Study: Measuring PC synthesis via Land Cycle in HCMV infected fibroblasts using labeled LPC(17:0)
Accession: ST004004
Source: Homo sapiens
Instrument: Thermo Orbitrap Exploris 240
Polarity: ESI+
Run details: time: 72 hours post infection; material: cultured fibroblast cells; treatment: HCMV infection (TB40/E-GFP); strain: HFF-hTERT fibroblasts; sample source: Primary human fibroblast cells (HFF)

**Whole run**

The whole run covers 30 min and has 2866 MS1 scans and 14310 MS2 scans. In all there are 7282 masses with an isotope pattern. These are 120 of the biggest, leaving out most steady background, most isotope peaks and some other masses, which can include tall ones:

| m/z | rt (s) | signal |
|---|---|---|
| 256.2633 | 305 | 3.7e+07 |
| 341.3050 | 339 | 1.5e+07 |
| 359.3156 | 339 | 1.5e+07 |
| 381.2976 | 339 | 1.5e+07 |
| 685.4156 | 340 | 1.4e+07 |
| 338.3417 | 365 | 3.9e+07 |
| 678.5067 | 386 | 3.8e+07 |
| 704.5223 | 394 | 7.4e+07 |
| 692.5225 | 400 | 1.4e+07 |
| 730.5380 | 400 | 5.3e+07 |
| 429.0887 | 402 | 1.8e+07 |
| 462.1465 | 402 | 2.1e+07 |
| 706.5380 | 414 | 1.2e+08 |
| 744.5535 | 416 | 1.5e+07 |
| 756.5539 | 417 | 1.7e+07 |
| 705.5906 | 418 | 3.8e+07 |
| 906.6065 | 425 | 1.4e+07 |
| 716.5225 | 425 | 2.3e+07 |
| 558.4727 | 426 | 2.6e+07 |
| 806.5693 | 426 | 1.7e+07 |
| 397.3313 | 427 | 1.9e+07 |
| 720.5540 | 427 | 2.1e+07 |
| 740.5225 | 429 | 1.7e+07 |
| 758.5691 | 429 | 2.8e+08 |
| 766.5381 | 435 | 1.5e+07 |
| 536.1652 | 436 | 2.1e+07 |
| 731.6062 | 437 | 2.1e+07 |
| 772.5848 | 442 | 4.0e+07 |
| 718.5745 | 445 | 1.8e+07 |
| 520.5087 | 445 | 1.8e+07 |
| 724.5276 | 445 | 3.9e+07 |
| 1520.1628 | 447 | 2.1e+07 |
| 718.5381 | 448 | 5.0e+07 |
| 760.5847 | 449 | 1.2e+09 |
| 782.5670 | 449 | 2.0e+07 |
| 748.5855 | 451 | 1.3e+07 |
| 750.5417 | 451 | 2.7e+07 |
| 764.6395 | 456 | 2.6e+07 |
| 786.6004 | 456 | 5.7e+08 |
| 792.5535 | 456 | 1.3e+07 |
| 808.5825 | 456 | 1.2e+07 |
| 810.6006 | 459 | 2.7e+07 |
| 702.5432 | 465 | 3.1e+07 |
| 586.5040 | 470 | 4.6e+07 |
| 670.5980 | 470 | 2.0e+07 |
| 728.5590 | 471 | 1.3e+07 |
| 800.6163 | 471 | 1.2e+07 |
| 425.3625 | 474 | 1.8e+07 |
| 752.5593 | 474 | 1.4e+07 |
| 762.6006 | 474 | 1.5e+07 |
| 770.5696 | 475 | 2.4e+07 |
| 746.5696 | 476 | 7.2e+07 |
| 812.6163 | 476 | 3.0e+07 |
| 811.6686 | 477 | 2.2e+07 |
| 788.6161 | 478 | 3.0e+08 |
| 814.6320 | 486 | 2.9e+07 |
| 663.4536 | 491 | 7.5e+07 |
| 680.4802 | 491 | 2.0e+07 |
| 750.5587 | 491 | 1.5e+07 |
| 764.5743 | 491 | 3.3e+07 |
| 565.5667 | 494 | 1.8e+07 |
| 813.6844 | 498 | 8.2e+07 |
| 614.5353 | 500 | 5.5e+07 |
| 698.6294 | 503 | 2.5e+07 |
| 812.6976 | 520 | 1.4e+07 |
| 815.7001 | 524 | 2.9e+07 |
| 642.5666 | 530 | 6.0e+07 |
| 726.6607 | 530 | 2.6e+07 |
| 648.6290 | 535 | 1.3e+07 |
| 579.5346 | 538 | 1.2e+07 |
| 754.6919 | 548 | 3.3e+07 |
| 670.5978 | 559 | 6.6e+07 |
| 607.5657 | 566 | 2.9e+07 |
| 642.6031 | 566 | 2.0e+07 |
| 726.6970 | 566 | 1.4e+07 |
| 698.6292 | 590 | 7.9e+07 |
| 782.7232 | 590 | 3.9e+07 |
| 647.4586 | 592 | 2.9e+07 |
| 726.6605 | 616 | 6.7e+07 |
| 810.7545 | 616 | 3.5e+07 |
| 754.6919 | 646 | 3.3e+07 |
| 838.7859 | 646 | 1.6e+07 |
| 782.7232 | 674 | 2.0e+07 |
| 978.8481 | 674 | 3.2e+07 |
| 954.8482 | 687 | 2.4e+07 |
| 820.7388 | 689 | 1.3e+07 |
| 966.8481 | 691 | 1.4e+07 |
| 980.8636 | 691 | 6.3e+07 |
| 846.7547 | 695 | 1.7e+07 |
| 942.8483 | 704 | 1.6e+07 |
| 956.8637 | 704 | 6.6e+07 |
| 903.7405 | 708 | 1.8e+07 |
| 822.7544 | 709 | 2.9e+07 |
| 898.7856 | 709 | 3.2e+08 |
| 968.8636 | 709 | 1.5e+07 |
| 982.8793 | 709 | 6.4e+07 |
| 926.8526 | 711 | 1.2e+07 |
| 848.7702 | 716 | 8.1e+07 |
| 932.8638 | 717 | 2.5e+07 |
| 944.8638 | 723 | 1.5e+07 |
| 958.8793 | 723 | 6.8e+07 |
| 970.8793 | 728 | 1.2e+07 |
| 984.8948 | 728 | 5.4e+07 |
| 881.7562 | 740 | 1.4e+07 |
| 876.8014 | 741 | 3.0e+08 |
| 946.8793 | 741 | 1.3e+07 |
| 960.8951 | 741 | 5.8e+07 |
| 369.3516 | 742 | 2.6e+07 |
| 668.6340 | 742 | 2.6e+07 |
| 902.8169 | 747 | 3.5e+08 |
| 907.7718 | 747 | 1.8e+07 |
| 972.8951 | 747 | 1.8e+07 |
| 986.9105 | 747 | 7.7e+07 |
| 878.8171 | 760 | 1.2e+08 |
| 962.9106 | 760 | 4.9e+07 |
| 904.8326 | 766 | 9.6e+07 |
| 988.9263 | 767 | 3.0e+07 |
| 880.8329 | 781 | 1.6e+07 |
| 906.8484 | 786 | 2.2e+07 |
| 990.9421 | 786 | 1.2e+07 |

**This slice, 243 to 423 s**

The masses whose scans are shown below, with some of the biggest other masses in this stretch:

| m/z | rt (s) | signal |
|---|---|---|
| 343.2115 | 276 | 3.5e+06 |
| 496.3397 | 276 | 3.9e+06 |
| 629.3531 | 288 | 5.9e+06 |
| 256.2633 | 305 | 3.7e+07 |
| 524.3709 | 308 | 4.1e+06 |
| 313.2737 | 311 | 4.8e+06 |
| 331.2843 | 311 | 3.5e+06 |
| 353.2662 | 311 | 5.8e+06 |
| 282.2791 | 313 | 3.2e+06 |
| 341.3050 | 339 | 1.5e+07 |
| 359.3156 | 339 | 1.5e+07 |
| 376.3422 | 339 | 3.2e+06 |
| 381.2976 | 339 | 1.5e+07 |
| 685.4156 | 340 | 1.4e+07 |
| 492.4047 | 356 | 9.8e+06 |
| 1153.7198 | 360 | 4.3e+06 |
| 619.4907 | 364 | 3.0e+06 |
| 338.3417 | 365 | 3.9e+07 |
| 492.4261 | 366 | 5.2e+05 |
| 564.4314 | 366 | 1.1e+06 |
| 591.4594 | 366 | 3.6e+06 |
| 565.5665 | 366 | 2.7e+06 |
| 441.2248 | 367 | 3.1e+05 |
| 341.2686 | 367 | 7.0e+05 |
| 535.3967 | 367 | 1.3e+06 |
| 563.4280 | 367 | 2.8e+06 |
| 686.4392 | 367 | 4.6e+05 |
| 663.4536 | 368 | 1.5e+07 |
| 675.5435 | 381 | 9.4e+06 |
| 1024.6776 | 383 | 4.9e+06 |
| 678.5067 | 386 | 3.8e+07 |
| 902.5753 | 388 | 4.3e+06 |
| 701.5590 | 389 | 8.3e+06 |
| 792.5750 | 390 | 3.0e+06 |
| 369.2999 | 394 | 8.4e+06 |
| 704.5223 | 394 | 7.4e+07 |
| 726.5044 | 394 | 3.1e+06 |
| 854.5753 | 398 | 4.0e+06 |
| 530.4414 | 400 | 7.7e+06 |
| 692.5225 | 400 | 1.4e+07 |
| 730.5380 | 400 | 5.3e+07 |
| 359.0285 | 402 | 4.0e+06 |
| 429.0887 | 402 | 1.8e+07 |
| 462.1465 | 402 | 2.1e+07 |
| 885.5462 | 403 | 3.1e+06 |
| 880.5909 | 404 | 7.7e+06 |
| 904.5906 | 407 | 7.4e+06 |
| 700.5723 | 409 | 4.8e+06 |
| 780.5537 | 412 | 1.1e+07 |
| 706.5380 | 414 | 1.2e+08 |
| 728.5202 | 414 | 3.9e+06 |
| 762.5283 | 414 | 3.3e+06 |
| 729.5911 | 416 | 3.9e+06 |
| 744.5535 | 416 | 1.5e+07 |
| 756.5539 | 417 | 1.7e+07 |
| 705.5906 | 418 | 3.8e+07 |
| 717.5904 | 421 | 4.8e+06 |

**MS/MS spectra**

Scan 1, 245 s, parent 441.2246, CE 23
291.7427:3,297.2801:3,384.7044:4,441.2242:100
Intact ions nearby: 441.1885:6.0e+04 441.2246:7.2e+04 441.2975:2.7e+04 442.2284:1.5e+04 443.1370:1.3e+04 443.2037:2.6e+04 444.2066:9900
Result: Ion formula probably C24H34NaO6+. This ion alone may not settle the call. The spectrum may be mixed.

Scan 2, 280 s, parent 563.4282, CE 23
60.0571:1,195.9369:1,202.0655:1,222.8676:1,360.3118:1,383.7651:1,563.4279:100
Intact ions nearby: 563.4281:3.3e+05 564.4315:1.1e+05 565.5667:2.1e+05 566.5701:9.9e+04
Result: The ion is C32H60NaO6+. This ion alone may not settle the call.

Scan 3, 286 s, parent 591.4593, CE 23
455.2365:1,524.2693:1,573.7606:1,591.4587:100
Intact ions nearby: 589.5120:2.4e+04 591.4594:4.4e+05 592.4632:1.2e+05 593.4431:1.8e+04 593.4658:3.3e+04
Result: The ion is C34H64NaO6+. This ion alone may not settle the call.

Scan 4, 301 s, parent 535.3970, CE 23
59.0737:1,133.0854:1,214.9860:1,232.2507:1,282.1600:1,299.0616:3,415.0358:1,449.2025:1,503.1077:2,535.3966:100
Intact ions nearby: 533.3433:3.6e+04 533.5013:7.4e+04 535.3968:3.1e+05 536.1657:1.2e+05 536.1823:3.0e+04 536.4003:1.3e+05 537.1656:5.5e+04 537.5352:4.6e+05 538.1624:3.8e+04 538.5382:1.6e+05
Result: Ion formula probably C30H56NaO6+. This scan alone may not settle the call.

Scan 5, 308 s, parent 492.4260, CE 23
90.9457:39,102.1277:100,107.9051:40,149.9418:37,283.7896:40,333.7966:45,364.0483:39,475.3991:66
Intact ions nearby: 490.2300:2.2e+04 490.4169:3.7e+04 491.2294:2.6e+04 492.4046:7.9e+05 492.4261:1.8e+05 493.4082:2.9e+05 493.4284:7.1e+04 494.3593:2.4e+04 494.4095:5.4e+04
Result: Losses from the precursor: NH3 to 475.3991. Ion formula probably C27H58NO6+. This ion alone may not settle the call. Some main peaks are unassigned, so the spectrum may be mixed. The spectrum may be mixed.

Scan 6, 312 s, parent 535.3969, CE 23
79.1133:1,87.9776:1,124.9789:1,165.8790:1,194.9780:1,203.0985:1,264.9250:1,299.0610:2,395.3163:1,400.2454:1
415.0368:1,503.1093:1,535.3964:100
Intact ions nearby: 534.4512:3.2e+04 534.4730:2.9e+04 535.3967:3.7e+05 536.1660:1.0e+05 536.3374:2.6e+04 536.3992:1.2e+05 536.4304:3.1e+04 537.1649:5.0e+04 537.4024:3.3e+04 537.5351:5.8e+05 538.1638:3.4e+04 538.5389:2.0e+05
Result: Reads as siloxane background ion. This scan alone may not settle the call. (p = 0.93)

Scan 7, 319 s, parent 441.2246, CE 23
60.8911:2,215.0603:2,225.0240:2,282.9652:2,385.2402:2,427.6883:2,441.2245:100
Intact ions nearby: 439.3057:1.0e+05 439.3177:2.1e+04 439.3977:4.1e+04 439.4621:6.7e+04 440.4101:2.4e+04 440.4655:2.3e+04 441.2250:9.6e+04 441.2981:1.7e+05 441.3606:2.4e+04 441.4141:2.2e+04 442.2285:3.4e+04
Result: Ion formula probably C24H34NaO6+. This ion alone may not settle the call. The spectrum may be mixed.

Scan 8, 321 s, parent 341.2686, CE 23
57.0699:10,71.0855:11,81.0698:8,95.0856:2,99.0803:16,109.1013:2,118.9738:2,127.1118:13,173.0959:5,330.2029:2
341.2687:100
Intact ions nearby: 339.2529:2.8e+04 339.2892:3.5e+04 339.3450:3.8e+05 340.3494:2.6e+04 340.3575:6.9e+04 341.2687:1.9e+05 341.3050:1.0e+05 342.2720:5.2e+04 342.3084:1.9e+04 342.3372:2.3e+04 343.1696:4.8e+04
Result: Peaks explained: 127.1118 C8H15O+, 99.0803 C6H11O+, 71.0855 C5H11+, 57.0699 C4H9+. The ion is C20H37O4+. (p = 0.98)

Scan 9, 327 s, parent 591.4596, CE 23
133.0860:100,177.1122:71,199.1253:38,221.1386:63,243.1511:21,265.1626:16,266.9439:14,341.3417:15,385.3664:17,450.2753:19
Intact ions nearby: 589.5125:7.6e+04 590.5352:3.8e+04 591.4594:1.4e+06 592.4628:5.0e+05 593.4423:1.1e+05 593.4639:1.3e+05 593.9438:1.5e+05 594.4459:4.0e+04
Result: Ion formula probably C34H64NaO6+.

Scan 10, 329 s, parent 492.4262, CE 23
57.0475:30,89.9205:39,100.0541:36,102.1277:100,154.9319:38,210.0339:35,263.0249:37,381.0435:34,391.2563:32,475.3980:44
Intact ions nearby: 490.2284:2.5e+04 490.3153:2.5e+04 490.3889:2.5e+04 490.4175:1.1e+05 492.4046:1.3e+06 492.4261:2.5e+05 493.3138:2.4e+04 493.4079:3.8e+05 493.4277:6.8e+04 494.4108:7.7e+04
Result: Ion formula probably C27H58NO6+. This ion alone may not settle the call. The spectrum may be mixed.

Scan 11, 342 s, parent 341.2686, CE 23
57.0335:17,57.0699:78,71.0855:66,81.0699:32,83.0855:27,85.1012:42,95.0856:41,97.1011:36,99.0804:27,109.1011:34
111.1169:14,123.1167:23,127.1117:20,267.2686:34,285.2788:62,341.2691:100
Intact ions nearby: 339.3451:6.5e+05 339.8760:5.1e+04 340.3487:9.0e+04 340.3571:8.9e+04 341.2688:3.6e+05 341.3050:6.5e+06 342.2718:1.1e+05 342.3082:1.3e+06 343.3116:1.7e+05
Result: Losses from the precursor: C2H2O3 to 267.2686. The ion is C20H37O4+. This scan alone may not settle the call. (p = 0.96) The spectrum may be mixed.

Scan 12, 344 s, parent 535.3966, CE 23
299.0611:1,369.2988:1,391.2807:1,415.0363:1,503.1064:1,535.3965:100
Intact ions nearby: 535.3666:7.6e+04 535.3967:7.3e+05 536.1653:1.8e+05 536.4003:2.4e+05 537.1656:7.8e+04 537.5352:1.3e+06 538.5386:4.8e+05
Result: Ion formula probably C30H56NaO6+. This ion alone may not settle the call.

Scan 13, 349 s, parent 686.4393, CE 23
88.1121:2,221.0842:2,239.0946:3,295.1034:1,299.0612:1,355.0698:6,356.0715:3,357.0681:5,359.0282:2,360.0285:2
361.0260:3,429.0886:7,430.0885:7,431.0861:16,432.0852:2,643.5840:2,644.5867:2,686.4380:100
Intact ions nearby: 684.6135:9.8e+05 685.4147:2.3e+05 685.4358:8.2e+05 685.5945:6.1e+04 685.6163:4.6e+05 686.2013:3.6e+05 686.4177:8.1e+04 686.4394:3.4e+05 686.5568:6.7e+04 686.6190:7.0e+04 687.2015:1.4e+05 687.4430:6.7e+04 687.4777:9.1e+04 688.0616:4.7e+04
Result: No formula scored well. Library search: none. The spectrum may be mixed.

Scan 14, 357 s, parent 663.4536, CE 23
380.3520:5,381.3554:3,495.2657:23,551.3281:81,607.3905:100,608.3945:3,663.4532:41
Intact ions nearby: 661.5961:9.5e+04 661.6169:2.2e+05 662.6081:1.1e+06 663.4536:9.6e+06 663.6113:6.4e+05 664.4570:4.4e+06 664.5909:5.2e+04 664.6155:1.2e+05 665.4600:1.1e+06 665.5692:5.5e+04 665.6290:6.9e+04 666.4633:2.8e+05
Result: Losses from the precursor: C4H8 to 607.3905. Assigned ions: 607.3905 C38H56O4P+, 551.3281 C34H48O4P+. Likely Tris(2,4-di-tert-butylphenyl)phosphate, CC(C)(C)c1ccc(OP(=O)(Oc2ccc(C(C)(C)C)cc2C(C)(C)C)Oc2ccc(C(C)(C)C)cc2C(C)(C)C)c(C(C)(C)C)c1 (C42H63O4P, [M+H]+). (p = 0.78). Class: Organic phosphoric acids and derivatives.
Candidates for C42H63O4P [M+H]+, with the chance of each: Tris(2,4-di-tert-butylphenyl)phosphate, CC(C)(C)c1ccc(OP(=O)(Oc2ccc(C(C)(C)C)cc2C(C)(C)C)Oc2ccc(C(C)(C)C)cc2C(C)(C)C)c(C(C)(C)C)c1: 78%; something else: 22%

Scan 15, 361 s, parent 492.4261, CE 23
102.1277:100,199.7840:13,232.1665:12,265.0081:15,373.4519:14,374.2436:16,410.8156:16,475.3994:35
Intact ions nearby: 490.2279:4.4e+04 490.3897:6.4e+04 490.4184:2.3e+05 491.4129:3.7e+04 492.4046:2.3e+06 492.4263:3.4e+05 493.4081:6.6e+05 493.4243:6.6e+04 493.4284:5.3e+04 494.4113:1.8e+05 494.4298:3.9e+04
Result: Losses from the precursor: NH3 to 475.3994. Formula candidates: C27H58NO6+, score 0.79. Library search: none. The spectrum may be mixed.

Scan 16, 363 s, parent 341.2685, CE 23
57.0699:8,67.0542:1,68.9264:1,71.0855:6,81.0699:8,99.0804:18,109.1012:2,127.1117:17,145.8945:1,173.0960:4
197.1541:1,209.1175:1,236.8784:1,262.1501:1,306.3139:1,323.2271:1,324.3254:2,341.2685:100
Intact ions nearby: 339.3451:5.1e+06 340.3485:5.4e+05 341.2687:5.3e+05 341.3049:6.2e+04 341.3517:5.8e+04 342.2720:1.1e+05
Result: Assigned product ions: 127.1117 C8H15O+, 99.0804 C6H11O+, 81.0699 C6H9+, 57.0699 C4H9+. The ion is C20H37O4+. (p = 0.98)

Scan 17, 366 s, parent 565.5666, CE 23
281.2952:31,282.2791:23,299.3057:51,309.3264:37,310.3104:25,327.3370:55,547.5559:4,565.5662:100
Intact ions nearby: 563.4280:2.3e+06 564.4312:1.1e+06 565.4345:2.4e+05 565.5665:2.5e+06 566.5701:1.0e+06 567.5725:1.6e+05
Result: Fragment formulas: 327.3370 C20H43N2O+, 309.3264 C20H41N2+, 299.3057 C18H39N2O+, 281.2952 C18H37N2+. The ion is C36H73N2O2+. (p = 1.00)

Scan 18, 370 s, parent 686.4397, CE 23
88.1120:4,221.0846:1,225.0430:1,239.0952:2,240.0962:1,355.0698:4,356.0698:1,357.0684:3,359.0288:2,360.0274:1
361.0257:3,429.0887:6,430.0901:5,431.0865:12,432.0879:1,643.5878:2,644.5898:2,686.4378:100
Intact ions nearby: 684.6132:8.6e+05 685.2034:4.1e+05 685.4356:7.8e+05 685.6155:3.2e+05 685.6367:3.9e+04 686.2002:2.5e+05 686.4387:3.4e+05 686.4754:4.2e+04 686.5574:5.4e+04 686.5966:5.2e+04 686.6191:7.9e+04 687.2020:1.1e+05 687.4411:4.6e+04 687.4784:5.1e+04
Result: No formula scored well. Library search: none. The spectrum may be mixed.

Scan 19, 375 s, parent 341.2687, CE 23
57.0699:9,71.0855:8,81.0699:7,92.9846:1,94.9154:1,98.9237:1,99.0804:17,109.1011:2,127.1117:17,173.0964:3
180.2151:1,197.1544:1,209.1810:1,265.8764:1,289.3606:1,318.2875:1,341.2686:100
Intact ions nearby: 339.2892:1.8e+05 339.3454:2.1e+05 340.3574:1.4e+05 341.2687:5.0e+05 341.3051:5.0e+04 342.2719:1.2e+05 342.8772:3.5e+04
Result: Assigned product ions: 127.1117 C8H15O+, 99.0804 C6H11O+. The ion is C20H37O4+. (p = 0.98)

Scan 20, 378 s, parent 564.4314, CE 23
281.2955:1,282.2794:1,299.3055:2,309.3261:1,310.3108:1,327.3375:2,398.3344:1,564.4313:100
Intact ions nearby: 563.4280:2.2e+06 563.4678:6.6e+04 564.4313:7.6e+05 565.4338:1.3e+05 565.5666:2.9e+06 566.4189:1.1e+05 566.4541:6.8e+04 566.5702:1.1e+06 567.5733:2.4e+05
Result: Ion formula probably C32H60NaO6+. The selected precursor is its M+1 isotope peak.

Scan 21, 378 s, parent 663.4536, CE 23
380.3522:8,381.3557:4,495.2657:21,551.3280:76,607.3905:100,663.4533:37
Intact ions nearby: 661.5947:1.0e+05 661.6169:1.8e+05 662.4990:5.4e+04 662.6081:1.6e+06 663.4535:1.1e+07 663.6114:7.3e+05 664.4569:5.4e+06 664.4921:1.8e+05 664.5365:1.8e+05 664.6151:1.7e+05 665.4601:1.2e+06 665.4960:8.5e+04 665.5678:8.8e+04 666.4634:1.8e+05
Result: Losses from the precursor: C4H8 to 607.3905. Assigned product ions: 607.3905 C38H56O4P+, 551.3280 C34H48O4P+, 495.2657 C30H40O4P+. Likely Tris(2,4-di-tert-butylphenyl)phosphate, CC(C)(C)c1ccc(OP(=O)(Oc2ccc(C(C)(C)C)cc2C(C)(C)C)Oc2ccc(C(C)(C)C)cc2C(C)(C)C)c(C(C)(C)C)c1 (C42H63O4P, [M+H]+). (p = 0.78). Class: Organic phosphoric acids and derivatives.
Candidates for C42H63O4P [M+H]+, with the chance of each: Tris(2,4-di-tert-butylphenyl)phosphate, CC(C)(C)c1ccc(OP(=O)(Oc2ccc(C(C)(C)C)cc2C(C)(C)C)Oc2ccc(C(C)(C)C)cc2C(C)(C)C)c(C(C)(C)C)c1: 78%; something else: 22%

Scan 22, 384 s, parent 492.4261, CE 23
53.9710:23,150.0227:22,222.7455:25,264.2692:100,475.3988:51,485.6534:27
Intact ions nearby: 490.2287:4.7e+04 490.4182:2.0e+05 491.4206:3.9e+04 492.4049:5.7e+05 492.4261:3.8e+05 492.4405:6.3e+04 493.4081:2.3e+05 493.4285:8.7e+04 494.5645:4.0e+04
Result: Losses from the precursor: NH3 to 475.3988. Formula candidates: C27H58NO6+, score 0.83. The first would be C27H54O6 as [M+NH4]+. Under C27H58NO6+: fragments: 475.3988 C27H55O6+, 264.2692 C18H34N+. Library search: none. The spectrum may be mixed.

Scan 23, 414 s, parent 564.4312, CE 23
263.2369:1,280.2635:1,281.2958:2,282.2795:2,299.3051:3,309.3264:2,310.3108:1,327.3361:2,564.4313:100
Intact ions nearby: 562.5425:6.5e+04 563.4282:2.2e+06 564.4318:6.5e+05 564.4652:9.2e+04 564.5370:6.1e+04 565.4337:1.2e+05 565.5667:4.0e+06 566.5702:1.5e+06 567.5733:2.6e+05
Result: The ion is C30H62NO6S+. This scan alone may not settle the call.

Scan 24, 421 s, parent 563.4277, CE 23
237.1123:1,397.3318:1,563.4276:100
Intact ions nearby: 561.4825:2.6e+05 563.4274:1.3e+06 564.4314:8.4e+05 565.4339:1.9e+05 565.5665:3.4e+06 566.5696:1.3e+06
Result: Ion formula probably C32H60NaO6+.

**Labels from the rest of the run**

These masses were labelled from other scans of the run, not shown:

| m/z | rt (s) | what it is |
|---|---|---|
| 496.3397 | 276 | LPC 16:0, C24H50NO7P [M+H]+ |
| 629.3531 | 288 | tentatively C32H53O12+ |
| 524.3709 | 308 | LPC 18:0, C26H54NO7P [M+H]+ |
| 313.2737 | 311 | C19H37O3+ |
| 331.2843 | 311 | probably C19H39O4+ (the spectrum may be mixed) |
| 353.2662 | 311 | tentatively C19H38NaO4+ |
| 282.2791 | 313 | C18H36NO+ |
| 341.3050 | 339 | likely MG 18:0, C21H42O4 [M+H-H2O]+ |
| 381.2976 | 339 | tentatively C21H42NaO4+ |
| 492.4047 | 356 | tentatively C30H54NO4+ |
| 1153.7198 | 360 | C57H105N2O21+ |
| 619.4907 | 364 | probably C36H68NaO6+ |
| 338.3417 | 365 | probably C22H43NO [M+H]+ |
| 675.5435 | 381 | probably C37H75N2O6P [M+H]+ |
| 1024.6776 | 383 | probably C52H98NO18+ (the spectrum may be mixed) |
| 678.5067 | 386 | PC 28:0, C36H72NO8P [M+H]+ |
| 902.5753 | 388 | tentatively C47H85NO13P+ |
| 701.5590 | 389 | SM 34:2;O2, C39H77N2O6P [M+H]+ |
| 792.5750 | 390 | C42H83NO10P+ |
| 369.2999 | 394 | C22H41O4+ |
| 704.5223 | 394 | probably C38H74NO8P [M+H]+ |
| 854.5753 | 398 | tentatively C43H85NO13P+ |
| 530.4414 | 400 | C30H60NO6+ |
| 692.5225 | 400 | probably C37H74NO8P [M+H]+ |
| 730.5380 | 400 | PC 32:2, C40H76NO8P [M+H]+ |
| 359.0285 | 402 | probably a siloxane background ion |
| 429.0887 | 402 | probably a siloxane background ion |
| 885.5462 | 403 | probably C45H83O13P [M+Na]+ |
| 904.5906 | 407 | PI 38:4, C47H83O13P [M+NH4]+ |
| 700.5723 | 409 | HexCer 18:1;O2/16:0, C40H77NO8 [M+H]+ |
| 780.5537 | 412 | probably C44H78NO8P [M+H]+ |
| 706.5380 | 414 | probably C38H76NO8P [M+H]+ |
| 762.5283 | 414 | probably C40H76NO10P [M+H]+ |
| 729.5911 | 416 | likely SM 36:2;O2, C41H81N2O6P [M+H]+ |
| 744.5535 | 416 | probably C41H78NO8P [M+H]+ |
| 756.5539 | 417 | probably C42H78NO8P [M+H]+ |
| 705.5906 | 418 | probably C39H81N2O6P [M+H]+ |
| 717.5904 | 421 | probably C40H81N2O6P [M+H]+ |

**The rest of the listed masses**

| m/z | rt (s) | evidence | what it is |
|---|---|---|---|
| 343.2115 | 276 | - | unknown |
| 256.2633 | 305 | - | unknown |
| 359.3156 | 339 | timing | probably [M+H]+ of the molecule that gives 381.2976 (tentatively C21H42O4) |
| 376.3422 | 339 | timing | probably [M+NH4]+ of the molecule that gives 381.2976 (tentatively C21H42O4) |
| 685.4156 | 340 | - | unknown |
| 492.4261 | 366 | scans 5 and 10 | tentatively C27H58NO6+ (the spectrum may be mixed) |
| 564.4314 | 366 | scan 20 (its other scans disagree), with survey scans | probably an isotope peak of 563.4280 |
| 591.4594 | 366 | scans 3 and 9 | probably C34H64NaO6+ |
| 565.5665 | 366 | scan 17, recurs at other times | C36H73N2O2+ (perhaps background, or a peak's tail) |
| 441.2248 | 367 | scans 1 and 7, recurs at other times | tentatively C24H34NaO6+ (the spectrum may be mixed) (perhaps background, or a peak's tail) |
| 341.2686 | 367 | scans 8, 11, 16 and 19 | C20H37O4+ |
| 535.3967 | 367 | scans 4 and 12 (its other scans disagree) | tentatively C30H56NaO6+ |
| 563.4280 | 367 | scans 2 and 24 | probably C32H60NaO6+ |
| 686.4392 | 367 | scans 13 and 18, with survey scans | probably an isotope peak of 685.4357 |
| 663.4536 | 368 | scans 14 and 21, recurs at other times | likely Tris(2,4-di-tert-butylphenyl)phosphate, C42H63O4P [M+H]+, usually a lab contaminant (perhaps background, or a peak's tail) |
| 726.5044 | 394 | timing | probably [M+Na]+ of the molecule that gives 704.5223 (C38H74NO8P) |
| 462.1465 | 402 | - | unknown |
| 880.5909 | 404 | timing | probably [M+NH4]+ of the molecule that gives 885.5462 (C45H83O13P) |
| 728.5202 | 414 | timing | probably [M+Na]+ of the molecule that gives 706.5380 (C38H76NO8P) |

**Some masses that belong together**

- At 339 s, 3 masses probably come from one molecule, C21H42O4: 381.2976 [M+Na]+, 359.3156 [M+H]+ and 376.3422 [M+NH4]+.
- At 394 s, 2 masses probably come from one molecule, C38H74NO8P: 704.5223 [M+H]+ and 726.5044 [M+Na]+.
- At 403 s, 2 masses probably come from one molecule, C45H83O13P: 885.5462 [M+Na]+ and 880.5909 [M+NH4]+.
- At 414 s, 2 masses probably come from one molecule, C38H76NO8P: 706.5380 [M+H]+ and 728.5202 [M+Na]+.